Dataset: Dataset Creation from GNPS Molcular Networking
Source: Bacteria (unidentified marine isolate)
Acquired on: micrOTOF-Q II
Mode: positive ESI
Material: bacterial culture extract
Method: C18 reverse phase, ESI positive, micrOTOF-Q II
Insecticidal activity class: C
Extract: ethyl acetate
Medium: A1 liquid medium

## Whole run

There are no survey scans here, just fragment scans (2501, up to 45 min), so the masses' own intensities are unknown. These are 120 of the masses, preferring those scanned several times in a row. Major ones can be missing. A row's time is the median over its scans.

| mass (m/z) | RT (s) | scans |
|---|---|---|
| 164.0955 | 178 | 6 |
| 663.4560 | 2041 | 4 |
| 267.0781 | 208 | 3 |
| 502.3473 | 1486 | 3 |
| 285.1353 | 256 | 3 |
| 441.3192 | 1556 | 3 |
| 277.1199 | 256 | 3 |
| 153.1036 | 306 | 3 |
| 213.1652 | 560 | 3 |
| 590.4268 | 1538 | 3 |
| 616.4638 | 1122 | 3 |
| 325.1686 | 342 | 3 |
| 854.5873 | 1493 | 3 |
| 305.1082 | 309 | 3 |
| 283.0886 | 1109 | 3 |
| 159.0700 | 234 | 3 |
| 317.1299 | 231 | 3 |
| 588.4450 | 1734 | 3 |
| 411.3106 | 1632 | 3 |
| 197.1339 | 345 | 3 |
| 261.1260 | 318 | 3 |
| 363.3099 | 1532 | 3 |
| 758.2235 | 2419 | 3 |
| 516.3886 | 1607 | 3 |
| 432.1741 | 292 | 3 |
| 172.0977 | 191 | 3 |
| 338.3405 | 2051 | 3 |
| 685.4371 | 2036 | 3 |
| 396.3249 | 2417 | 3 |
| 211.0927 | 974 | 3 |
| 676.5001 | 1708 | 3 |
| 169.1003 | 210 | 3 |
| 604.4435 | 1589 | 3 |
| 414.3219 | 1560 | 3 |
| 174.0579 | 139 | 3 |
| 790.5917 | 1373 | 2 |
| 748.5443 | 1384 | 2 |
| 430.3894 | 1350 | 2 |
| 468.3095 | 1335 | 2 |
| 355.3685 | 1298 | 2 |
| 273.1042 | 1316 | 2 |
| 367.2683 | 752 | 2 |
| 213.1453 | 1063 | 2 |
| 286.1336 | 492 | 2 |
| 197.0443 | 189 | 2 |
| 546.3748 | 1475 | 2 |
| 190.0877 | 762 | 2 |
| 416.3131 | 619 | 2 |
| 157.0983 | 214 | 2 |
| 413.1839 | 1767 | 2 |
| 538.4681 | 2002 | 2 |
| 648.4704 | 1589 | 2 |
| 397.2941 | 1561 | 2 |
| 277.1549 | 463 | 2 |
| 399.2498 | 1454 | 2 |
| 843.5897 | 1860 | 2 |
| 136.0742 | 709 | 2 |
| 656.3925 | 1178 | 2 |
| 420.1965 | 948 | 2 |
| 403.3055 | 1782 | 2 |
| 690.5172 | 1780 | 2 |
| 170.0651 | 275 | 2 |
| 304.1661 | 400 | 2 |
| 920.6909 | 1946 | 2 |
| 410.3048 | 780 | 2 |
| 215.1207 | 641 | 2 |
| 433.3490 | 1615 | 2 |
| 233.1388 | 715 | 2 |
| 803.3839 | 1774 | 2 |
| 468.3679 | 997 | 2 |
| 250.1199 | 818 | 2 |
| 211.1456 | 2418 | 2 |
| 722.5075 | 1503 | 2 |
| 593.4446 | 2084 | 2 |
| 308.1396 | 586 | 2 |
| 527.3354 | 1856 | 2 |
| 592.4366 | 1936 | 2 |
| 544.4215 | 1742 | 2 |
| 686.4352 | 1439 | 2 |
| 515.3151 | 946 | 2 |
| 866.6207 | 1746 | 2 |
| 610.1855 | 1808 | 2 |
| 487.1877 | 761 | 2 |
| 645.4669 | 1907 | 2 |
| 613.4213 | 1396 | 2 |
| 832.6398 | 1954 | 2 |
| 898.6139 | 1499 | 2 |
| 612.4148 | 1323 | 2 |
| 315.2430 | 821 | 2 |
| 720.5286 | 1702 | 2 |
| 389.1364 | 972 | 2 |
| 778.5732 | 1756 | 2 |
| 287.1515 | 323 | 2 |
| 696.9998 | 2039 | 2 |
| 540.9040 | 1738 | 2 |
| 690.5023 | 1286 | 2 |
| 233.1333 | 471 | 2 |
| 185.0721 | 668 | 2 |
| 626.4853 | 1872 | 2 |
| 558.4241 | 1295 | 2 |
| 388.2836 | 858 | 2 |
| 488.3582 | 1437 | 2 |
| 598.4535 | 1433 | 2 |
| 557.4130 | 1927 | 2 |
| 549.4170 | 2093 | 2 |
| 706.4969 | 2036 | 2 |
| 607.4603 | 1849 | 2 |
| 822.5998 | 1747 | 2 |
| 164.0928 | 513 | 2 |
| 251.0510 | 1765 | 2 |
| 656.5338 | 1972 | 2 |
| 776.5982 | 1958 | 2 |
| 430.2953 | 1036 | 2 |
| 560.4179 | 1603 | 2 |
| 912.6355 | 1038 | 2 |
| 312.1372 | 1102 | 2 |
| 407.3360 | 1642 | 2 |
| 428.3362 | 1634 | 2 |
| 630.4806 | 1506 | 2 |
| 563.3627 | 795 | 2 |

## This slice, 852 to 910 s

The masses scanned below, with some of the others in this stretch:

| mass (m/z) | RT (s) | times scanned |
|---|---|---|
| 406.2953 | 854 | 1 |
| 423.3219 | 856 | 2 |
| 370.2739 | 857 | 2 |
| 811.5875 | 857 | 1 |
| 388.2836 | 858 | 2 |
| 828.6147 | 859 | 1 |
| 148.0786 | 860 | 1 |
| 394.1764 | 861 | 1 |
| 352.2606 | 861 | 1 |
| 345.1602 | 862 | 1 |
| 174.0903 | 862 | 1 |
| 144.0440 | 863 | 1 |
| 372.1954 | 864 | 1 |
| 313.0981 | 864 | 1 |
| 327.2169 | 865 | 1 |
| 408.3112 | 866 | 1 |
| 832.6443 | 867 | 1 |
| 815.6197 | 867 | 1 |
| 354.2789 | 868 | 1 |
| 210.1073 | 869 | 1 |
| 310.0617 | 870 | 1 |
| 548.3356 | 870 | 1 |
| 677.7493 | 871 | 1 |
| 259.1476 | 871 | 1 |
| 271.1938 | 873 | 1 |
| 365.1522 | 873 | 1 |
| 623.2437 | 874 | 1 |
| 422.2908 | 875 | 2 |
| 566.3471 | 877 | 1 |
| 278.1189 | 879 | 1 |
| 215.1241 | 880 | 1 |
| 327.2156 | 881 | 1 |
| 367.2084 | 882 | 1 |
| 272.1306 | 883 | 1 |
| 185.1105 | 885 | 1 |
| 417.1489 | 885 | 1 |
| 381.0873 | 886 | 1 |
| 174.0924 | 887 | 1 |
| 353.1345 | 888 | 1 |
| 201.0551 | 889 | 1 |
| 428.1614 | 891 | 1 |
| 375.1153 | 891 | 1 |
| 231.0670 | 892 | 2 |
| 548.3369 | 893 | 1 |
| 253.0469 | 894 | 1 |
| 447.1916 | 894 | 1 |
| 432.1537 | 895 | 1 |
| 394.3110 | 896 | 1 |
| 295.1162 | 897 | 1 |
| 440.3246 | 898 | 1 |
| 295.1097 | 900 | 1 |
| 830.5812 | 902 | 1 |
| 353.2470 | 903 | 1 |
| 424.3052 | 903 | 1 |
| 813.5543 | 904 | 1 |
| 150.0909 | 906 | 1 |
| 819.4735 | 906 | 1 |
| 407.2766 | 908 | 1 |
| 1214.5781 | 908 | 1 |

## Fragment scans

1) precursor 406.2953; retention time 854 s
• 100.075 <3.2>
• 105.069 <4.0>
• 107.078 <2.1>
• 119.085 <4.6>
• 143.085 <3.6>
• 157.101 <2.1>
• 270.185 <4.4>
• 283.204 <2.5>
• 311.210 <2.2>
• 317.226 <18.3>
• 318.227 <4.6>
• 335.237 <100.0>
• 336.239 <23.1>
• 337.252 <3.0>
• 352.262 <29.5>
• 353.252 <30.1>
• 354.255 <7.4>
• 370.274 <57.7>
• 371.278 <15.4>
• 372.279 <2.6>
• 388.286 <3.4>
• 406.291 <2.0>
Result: Best ion formula, uncertain: C24H40NO4+.
Ranked candidates for C24H39NO4 [M+H]+: CC(CCC(N)=O)C1CCC2C3C(=O)CC4CC(O)CCC4(C)C3CC(O)C12C (in silico) (0.18); something else (0.82)
Peaks: 119.085 = C9H11+; 317.226 = C24H29+; 335.237 = C24H31O+; 352.262 = C24H34NO+ (loss of 3 H2O); 370.274 = C24H36NO2+ (loss of 2 H2O); 406.291 = precursor

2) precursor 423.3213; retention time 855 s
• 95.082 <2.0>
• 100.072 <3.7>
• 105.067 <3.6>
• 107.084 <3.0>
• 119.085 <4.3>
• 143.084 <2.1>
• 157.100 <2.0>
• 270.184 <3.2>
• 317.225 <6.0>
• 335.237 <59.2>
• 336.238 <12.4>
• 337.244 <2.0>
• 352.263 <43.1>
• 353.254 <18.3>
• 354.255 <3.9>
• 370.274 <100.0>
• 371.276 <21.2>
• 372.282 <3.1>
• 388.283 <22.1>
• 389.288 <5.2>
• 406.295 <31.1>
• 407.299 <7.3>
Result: Best ion formula, uncertain: C24H43N2O4+. Likely class: Steroids and steroid derivatives.
Peaks: 119.085 = C9H11+; 352.263 = C24H34NO+; 370.274 = C24H36NO2+ (loss of 2 H2O + NH3); 388.283 = C24H38NO3+ (loss of H2O + NH3); 406.295 = C24H40NO4+ (loss of NH3)

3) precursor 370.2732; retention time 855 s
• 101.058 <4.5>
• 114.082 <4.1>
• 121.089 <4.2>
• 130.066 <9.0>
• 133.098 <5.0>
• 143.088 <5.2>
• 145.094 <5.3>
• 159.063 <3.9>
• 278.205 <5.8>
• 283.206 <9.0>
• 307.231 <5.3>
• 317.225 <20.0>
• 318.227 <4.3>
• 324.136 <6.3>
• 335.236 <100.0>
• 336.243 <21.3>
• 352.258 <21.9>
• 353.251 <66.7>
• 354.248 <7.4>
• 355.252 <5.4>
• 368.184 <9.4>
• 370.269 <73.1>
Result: Best ion formula, uncertain: C24H36NO2+.
Peaks: 101.058 = C5H9O2+; 130.066 = C9H8N+; 283.206 = C20H27O+ (loss of C4H9NO); 317.225 = C24H29+ (loss of 2 H2O + NH3); 335.236 = C24H31O+ (loss of H2O + NH3); 352.258 = C24H34NO+ (loss of H2O); 370.269 = precursor

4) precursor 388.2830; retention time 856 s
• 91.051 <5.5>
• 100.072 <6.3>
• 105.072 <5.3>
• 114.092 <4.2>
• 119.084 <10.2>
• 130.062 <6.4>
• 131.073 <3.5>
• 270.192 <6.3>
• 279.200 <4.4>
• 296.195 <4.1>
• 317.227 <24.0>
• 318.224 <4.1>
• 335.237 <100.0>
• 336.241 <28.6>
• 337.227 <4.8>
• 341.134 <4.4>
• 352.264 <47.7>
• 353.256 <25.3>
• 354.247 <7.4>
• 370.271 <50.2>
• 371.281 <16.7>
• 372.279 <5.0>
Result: Best ion formula, uncertain: C24H38NO3+.
Peaks: 114.092 = C6H12NO+; 119.084 = C9H11+; 317.227 = C24H29+; 318.224 = C23H28N+; 335.237 = C24H31O+ (loss of 2 H2O + NH3); 352.264 = C24H34NO+ (loss of 2 H2O); 370.271 = C24H36NO2+ (loss of H2O)

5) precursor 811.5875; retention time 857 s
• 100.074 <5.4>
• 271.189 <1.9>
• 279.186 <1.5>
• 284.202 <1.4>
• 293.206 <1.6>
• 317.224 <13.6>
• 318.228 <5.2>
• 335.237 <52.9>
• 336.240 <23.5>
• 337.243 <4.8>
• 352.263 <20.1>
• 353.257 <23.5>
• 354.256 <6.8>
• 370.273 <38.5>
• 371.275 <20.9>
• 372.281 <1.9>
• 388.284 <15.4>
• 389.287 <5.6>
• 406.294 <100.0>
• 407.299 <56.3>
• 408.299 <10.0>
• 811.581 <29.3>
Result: Best ion formula, uncertain: C48H79N2O8+.
Peaks: 100.074 = C5H10NO+; 352.263 = C24H34NO+; 353.257 = C23H33N2O+; 370.273 = C24H36NO2+; 388.284 = C24H38NO3+; 406.294 = C24H40NO4+; 407.299 = C21H43O7+; 811.581 = precursor

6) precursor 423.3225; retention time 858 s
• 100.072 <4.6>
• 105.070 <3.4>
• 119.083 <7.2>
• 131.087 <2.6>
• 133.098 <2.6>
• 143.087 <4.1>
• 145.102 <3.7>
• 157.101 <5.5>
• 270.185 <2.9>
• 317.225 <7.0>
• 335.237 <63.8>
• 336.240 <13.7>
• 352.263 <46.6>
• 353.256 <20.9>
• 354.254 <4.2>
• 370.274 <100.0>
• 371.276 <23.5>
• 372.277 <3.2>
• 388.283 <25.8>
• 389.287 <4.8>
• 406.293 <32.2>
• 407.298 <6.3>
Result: Best ion formula, uncertain: C24H43N2O4+. Likely class: Steroids and steroid derivatives.
Peaks: 119.083 = C9H11+; 143.087 = C11H11+; 157.101 = C12H13+; 352.263 = C24H34NO+; 353.256 = C23H33N2O+; 370.274 = C24H36NO2+ (loss of 2 H2O + NH3); 388.283 = C24H38NO3+ (loss of H2O + NH3); 406.293 = C24H40NO4+ (loss of NH3)

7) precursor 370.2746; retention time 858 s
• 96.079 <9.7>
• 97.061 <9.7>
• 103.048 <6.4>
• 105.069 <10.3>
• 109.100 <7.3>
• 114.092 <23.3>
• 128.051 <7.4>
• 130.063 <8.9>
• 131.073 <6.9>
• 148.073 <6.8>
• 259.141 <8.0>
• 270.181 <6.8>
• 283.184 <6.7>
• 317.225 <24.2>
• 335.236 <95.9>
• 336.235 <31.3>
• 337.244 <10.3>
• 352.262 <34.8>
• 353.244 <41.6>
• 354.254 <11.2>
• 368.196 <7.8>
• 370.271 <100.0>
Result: Composition C24H36NO2+; not identified further.
Peaks: 96.079 = C6H10N+; 105.069 = C8H9+; 109.100 = C8H13+; 114.092 = C6H12NO+; 130.063 = C9H8N+; 148.073 = C9H10NO+; 270.181 = C18H24NO+; 317.225 = C24H29+ (loss of 2 H2O + NH3); 335.236 = C24H31O+ (loss of H2O + NH3); 352.262 = C24H34NO+ (loss of H2O); 353.244 = C24H33O2+ (loss of NH3); 370.271 = precursor

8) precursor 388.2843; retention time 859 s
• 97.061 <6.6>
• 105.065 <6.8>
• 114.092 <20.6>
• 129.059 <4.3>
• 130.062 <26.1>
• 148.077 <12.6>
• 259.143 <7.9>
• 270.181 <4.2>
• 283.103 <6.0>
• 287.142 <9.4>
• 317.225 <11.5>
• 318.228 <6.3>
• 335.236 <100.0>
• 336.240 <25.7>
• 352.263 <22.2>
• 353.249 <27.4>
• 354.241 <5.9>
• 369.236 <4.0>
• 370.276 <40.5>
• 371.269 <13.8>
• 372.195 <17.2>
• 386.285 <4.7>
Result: Best ion formula, uncertain: C24H38NO3+.
Peaks: 114.092 = C6H12NO+; 317.225 = C24H29+; 335.236 = C24H31O+ (loss of 2 H2O + NH3); 352.263 = C24H34NO+ (loss of 2 H2O); 353.249 = C24H33O2+ (loss of H2O + NH3); 354.241 = C23H32NO2+; 370.276 = C24H36NO2+ (loss of H2O)

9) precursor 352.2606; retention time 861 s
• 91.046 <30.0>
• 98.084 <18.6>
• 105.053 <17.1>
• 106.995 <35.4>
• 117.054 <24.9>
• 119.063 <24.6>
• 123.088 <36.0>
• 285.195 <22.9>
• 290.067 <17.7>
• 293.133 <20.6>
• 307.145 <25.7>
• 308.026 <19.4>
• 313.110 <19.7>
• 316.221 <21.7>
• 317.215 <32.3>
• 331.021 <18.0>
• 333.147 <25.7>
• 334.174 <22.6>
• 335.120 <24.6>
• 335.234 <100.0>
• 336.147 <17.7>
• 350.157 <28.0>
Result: Precursor loses NH3 to 335.234. Small ions: 105.053 C4H9O3+.

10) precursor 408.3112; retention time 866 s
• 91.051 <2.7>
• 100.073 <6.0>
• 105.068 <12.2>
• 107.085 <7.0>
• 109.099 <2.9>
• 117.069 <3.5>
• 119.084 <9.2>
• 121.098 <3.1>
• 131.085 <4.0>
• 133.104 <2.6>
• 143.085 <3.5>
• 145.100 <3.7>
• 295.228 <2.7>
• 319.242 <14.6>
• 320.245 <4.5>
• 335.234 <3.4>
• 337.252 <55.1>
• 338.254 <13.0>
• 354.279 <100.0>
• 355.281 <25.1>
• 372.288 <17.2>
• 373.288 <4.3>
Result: Composition C24H42NO4+; not identified further. Likely class: Steroids and steroid derivatives.
Peaks: 105.068 = C8H9+; 107.085 = C8H11+; 119.084 = C9H11+; 319.242 = C24H31+; 337.252 = C24H33O+; 354.279 = C24H36NO+ (loss of 3 H2O); 372.288 = C24H38NO2+ (loss of 2 H2O)

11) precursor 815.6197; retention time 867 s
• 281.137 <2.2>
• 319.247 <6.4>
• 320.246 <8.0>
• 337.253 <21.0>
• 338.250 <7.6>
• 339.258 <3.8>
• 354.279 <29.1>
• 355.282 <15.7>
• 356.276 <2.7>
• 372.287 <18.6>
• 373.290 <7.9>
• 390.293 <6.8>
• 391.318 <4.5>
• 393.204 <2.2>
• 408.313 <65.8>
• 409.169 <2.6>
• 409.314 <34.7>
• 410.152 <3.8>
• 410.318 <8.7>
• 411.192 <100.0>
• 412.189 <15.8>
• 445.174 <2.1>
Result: Composition C48H83N2O8+; not identified further.
Peaks: 319.247 = C17H35O5+; 354.279 = C24H36NO+; 355.282 = C21H39O4+; 372.287 = C24H38NO2+; 409.314 = C21H45O7+; 412.189 = C27H26NO3+

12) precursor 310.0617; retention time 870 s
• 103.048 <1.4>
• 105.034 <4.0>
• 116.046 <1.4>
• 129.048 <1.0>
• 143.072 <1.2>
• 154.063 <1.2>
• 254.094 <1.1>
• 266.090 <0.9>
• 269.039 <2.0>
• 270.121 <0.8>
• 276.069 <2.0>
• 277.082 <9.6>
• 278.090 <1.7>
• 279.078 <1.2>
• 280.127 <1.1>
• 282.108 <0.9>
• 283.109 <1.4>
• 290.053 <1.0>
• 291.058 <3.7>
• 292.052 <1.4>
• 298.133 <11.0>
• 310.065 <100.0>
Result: Precursor loses H2O to 292.052. Small ions: 103.048 C3H7N2O2+.

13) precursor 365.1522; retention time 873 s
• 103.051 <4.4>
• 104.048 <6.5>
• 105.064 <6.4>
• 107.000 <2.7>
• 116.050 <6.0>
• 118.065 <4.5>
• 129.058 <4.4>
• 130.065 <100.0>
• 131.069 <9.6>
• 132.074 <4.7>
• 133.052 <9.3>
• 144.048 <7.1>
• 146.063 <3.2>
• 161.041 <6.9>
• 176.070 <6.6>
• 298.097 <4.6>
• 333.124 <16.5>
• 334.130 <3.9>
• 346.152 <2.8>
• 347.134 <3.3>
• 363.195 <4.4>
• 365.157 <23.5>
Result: Precursor loses CH4O to 333.124. Small ions: 105.064 C3H9N2O2+.

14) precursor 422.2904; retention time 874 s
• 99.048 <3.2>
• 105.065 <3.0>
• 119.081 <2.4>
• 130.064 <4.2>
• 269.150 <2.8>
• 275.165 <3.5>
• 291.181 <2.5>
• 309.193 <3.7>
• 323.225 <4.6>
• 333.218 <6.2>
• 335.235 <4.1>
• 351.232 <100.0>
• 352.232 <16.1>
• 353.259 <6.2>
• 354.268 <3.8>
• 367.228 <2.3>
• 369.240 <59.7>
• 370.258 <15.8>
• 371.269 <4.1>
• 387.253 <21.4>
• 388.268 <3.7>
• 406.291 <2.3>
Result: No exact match. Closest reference: a known compound, CC(CCC(=O)O)C1CCC2C3C(=O)C(=O)C4CC(O)CCC4(C)C3CCC12C ([M+H]+ 405.2636), shifted by +17.0265 (+H3N). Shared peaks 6, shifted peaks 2. That gives C24H40NO5+. The scaffold is a hypothesis.
Peaks: 333.218 = C24H29O+; 351.232 = C24H31O2+; 369.240 = C24H33O3+ (loss of 2 H2O + NH3); 387.253 = C24H35O4+ (loss of H2O + NH3)

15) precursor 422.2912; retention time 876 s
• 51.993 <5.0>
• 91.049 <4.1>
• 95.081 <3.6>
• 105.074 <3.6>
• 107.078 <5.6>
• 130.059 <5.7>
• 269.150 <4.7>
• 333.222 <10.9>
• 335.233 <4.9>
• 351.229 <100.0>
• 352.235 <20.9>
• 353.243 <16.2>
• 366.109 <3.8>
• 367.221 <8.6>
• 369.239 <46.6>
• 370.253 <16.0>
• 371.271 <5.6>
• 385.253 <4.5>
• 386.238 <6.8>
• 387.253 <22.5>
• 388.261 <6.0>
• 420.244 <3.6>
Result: Likely formula C24H36O5 ([M+NH4]+, ion C24H40NO5+). Likely class: Steroids and steroid derivatives.
Peaks: 333.222 = C24H29O+; 351.229 = C24H31O2+; 369.239 = C24H33O3+ (loss of 2 H2O + NH3); 370.253 = C20H36NO5+ (loss of C4H4); 387.253 = C24H35O4+ (loss of H2O + NH3)

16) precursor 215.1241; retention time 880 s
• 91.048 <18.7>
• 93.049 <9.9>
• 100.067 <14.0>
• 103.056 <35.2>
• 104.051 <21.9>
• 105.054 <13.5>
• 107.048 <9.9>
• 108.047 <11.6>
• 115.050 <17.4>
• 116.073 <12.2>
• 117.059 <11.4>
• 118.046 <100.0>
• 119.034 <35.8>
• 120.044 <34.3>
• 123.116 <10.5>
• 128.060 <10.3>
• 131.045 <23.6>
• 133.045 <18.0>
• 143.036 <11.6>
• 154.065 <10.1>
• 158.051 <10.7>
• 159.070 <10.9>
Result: Small ions: 105.054 C4H9O3+.

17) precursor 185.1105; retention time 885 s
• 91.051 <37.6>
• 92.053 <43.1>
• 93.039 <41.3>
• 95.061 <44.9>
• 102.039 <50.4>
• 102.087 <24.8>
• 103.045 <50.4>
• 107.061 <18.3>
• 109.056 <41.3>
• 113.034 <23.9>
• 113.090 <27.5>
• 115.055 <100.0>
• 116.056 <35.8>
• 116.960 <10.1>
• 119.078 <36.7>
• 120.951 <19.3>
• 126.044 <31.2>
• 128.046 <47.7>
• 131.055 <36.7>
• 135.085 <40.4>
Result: Precursor loses C6H6 to 107.061. Small ions: 95.061 C5H7N2+.

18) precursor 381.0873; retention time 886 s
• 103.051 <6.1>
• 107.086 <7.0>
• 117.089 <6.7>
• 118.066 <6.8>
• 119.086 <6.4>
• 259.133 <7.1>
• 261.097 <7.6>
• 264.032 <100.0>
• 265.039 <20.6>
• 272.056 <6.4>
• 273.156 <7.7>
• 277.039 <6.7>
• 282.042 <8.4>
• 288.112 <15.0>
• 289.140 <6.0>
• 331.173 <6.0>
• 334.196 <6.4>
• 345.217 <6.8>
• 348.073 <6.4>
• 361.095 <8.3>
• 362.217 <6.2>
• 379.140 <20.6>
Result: Ranked ion formulas (unconfirmed): C15H17N4O6S+ 0.10. Small ions: 107.086 C8H11+.

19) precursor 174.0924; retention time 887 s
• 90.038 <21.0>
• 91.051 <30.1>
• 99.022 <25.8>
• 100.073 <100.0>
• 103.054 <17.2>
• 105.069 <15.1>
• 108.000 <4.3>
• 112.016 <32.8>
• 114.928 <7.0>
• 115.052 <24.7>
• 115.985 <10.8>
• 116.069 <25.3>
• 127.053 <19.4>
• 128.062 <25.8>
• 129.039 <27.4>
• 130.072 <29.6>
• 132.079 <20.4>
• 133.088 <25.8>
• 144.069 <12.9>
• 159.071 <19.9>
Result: Best ion formula, uncertain: C11H12NO+. A better scan would help confirm this. Much of the strong signal is not assigned to this ion.

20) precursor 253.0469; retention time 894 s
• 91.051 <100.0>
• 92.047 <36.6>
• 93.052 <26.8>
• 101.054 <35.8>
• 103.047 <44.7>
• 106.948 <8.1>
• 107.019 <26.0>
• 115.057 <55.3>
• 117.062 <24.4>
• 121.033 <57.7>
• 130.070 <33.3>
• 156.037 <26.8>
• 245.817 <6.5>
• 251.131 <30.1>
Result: Ranked ion formulas (unconfirmed): C8H11F2N2O3S+ 0.15.

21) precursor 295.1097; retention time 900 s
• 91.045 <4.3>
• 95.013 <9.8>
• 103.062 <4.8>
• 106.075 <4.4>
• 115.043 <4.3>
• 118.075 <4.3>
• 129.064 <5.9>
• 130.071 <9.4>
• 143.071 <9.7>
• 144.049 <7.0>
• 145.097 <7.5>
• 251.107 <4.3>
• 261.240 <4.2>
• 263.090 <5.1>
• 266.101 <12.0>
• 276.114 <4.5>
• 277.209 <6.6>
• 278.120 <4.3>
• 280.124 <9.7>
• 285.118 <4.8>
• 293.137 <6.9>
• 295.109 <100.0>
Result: Precursor loses C6H12O6 to 115.043.

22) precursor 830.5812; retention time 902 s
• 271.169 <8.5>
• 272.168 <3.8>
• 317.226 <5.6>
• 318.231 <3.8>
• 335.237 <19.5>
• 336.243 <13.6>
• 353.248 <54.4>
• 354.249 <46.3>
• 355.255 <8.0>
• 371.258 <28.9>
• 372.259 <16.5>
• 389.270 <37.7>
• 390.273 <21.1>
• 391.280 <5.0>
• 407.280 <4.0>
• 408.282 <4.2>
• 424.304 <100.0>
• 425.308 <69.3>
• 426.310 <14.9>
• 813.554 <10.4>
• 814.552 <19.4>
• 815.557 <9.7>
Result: Composition C48H80NO10+; not identified further. This ion alone may not settle the call.
Peaks: 271.169 = C18H23O2+; 317.226 = C24H29+; 335.237 = C24H31O+; 354.249 = C16H36NO7+; 371.258 = C24H35O3+; 391.280 = C24H39O4+; 424.304 = C24H42NO5+; 813.554 = C48H77O10+ (loss of NH3)

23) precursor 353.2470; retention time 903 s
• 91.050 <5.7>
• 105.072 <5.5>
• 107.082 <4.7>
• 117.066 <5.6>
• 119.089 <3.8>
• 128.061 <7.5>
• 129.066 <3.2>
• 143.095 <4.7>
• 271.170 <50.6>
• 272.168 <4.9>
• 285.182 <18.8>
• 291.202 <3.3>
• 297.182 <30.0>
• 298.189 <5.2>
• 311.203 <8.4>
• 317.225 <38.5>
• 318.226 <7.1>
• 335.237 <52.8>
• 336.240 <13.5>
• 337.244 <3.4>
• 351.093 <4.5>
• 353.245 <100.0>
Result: Composition C24H33O2+; not identified further. May be an in-source fragment.
Peaks: 271.170 = C18H23O2+ (loss of C6H10); 285.182 = C19H25O2+ (loss of C5H8); 297.182 = C20H25O2+ (loss of C4H8); 317.225 = C24H29+ (loss of 2 H2O); 335.237 = C24H31O+ (loss of H2O); 353.245 = precursor

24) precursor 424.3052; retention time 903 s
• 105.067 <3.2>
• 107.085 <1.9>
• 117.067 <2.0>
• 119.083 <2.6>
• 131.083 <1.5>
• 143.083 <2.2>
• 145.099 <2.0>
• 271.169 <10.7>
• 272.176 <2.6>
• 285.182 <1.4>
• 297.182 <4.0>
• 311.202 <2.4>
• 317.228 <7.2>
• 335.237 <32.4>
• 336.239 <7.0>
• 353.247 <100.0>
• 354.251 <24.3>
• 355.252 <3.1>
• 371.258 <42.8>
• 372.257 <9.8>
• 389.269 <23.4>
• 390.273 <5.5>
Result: Likely 7-Ketodeoxycholic acid, CC(CCC(=O)O)C1CCC2C3C(=O)CC4CC(O)CCC4(C)C3CC(O)C12C or a close isomer (C24H38O5, [M+NH4]+). Likely class: Steroids and steroid derivatives.
Ranked candidates for C24H38O5 [M+NH4]+: 7-Ketodeoxycholic acid, CC(CCC(=O)O)C1CCC2C3C(=O)CC4CC(O)CCC4(C)C3CC(O)C12C (0.47); something else (0.53)
Peaks: 317.228 = C17H33O5+; 335.237 = C24H31O+; 353.247 = C24H33O2+; 371.258 = C24H35O3+ (loss of 2 H2O + NH3); 389.269 = C24H37O4+ (loss of H2O + NH3)

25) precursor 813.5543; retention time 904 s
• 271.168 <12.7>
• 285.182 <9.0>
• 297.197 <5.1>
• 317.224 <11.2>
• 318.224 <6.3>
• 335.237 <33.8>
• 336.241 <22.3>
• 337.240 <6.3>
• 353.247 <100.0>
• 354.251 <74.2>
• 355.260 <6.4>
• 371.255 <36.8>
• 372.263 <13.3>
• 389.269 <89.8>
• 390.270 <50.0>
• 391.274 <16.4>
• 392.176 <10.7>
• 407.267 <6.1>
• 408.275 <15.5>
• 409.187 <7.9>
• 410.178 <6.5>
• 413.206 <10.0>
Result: Elutes with scan 24, and together they fit one molecule, C24H38O5, as [M+NH4]+ there and [2M+H]+ here. That would make the ion C48H77O10+.
Peaks: 271.168 = C18H23O2+; 285.182 = C19H25O2+; 317.224 = C24H29+; 335.237 = C24H31O+; 353.247 = C24H33O2+; 355.260 = C24H35O2+; 371.255 = C24H35O3+; 389.269 = C24H37O4+; 409.187 = C21H29O8+; 413.206 = C28H29O3+

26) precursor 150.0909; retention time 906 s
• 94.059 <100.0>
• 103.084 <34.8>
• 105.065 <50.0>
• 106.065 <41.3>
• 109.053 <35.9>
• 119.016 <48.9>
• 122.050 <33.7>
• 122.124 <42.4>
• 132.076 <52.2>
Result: Likely formula C9H11NO ([M+H]+, ion C9H12NO+). Much of the strong signal is not assigned to this ion.

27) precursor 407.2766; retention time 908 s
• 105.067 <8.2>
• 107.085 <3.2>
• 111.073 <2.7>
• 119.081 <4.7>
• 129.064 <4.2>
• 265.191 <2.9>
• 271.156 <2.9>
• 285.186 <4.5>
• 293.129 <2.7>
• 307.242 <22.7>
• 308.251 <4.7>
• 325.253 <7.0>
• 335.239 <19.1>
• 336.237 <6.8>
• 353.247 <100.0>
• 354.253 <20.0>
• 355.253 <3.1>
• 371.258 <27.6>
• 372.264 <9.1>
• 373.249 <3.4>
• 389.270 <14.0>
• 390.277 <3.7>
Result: Appears at about the same time as scan 24, and together they fit one molecule, C24H38O5, as [M+NH4]+ there and [M+H]+ here. That would make the ion C24H39O5+.
Ranked candidates for C24H38O5 [M+H]+: 7-Ketodeoxycholic acid, CC(CCC(=O)O)C1CCC2C3C(=O)CC4CC(O)CCC4(C)C3CC(O)C12C (0.07); 3-Dehydrocholic acid, CC(CCC(=O)O)C1CCC2C3C(O)CC4CC(=O)CCC4(C)C3CC(O)C12C (0.04); 3beta,7alpha,12alpha-Trihydroxychol-5-en-24-oic Acid, CC(CCC(=O)O)C1CCC2C3C(O)C=C4CC(O)CCC4(C)C3CC(O)C12C (0.04); something else (0.85)
Peaks: 307.242 = C23H31+; 325.253 = C23H33O+; 353.247 = C24H33O2+ (loss of 3 H2O); 371.258 = C24H35O3+ (loss of 2 H2O); 389.270 = C24H37O4+ (loss of H2O)

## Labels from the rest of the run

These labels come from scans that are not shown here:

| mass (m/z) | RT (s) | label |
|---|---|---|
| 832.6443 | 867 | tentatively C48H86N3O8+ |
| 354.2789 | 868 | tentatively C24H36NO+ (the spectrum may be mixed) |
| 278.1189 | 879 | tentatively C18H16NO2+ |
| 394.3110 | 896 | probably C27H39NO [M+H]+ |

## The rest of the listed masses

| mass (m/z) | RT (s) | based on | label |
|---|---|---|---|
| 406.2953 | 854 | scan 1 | tentatively C24H40NO4+ |
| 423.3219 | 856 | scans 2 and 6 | tentatively C24H43N2O4+ |
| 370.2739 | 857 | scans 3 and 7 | tentatively C24H36NO2+ |
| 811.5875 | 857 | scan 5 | tentatively C48H79N2O8+ |
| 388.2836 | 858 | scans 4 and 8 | tentatively C24H38NO3+ |
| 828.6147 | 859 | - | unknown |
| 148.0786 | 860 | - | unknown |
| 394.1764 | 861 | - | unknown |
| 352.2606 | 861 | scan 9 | unknown |
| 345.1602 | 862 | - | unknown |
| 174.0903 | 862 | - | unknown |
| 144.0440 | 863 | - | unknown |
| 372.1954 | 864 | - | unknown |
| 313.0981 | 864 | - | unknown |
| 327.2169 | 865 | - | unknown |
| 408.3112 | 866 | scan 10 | C24H42NO4+ |
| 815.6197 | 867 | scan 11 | C48H83N2O8+ |
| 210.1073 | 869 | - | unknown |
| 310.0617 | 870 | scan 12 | unknown |
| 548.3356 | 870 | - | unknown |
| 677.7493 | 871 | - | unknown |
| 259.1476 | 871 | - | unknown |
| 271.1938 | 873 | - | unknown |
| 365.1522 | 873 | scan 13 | unknown |
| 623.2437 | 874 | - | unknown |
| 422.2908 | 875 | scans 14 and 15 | probably C24H36O5 [M+NH4]+ |
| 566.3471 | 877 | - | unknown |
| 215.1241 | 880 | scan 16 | unknown |
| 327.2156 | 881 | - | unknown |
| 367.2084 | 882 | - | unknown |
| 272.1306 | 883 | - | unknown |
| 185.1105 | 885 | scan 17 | unknown |
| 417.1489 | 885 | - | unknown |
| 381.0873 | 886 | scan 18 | unknown |
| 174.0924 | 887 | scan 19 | tentatively C11H12NO+ (the spectrum may be mixed) |
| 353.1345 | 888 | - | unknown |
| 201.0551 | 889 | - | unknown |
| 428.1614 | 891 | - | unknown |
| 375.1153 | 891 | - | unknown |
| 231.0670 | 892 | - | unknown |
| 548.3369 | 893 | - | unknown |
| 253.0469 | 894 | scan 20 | unknown |
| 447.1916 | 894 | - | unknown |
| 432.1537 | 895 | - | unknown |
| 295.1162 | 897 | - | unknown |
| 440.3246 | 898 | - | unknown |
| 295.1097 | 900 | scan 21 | unknown |
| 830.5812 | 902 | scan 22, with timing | probably [2M+NH4]+ of the molecule that gives 424.3052 (likely 7-Ketodeoxycholic acid or an isomer) |
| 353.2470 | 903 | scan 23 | C24H33O2+ |
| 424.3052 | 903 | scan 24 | likely 7-Ketodeoxycholic acid or an isomer, C24H38O5 [M+NH4]+ |
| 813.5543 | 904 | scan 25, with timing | probably [2M+H]+ of the molecule that gives 424.3052 (likely 7-Ketodeoxycholic acid or an isomer) |
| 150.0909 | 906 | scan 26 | probably C9H11NO [M+H]+ (the spectrum may be mixed) |
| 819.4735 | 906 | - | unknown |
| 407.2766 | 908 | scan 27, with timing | probably [M+H]+ of the molecule that gives 424.3052 (likely 7-Ketodeoxycholic acid or an isomer) |
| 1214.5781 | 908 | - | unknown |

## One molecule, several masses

- At 903 s, 4 masses probably come from one molecule, likely 7-Ketodeoxycholic acid or an isomer (C24H38O5): 424.3052 [M+NH4]+, 407.2766 [M+H]+, 813.5543 [2M+H]+ and 830.5812 [2M+NH4]+.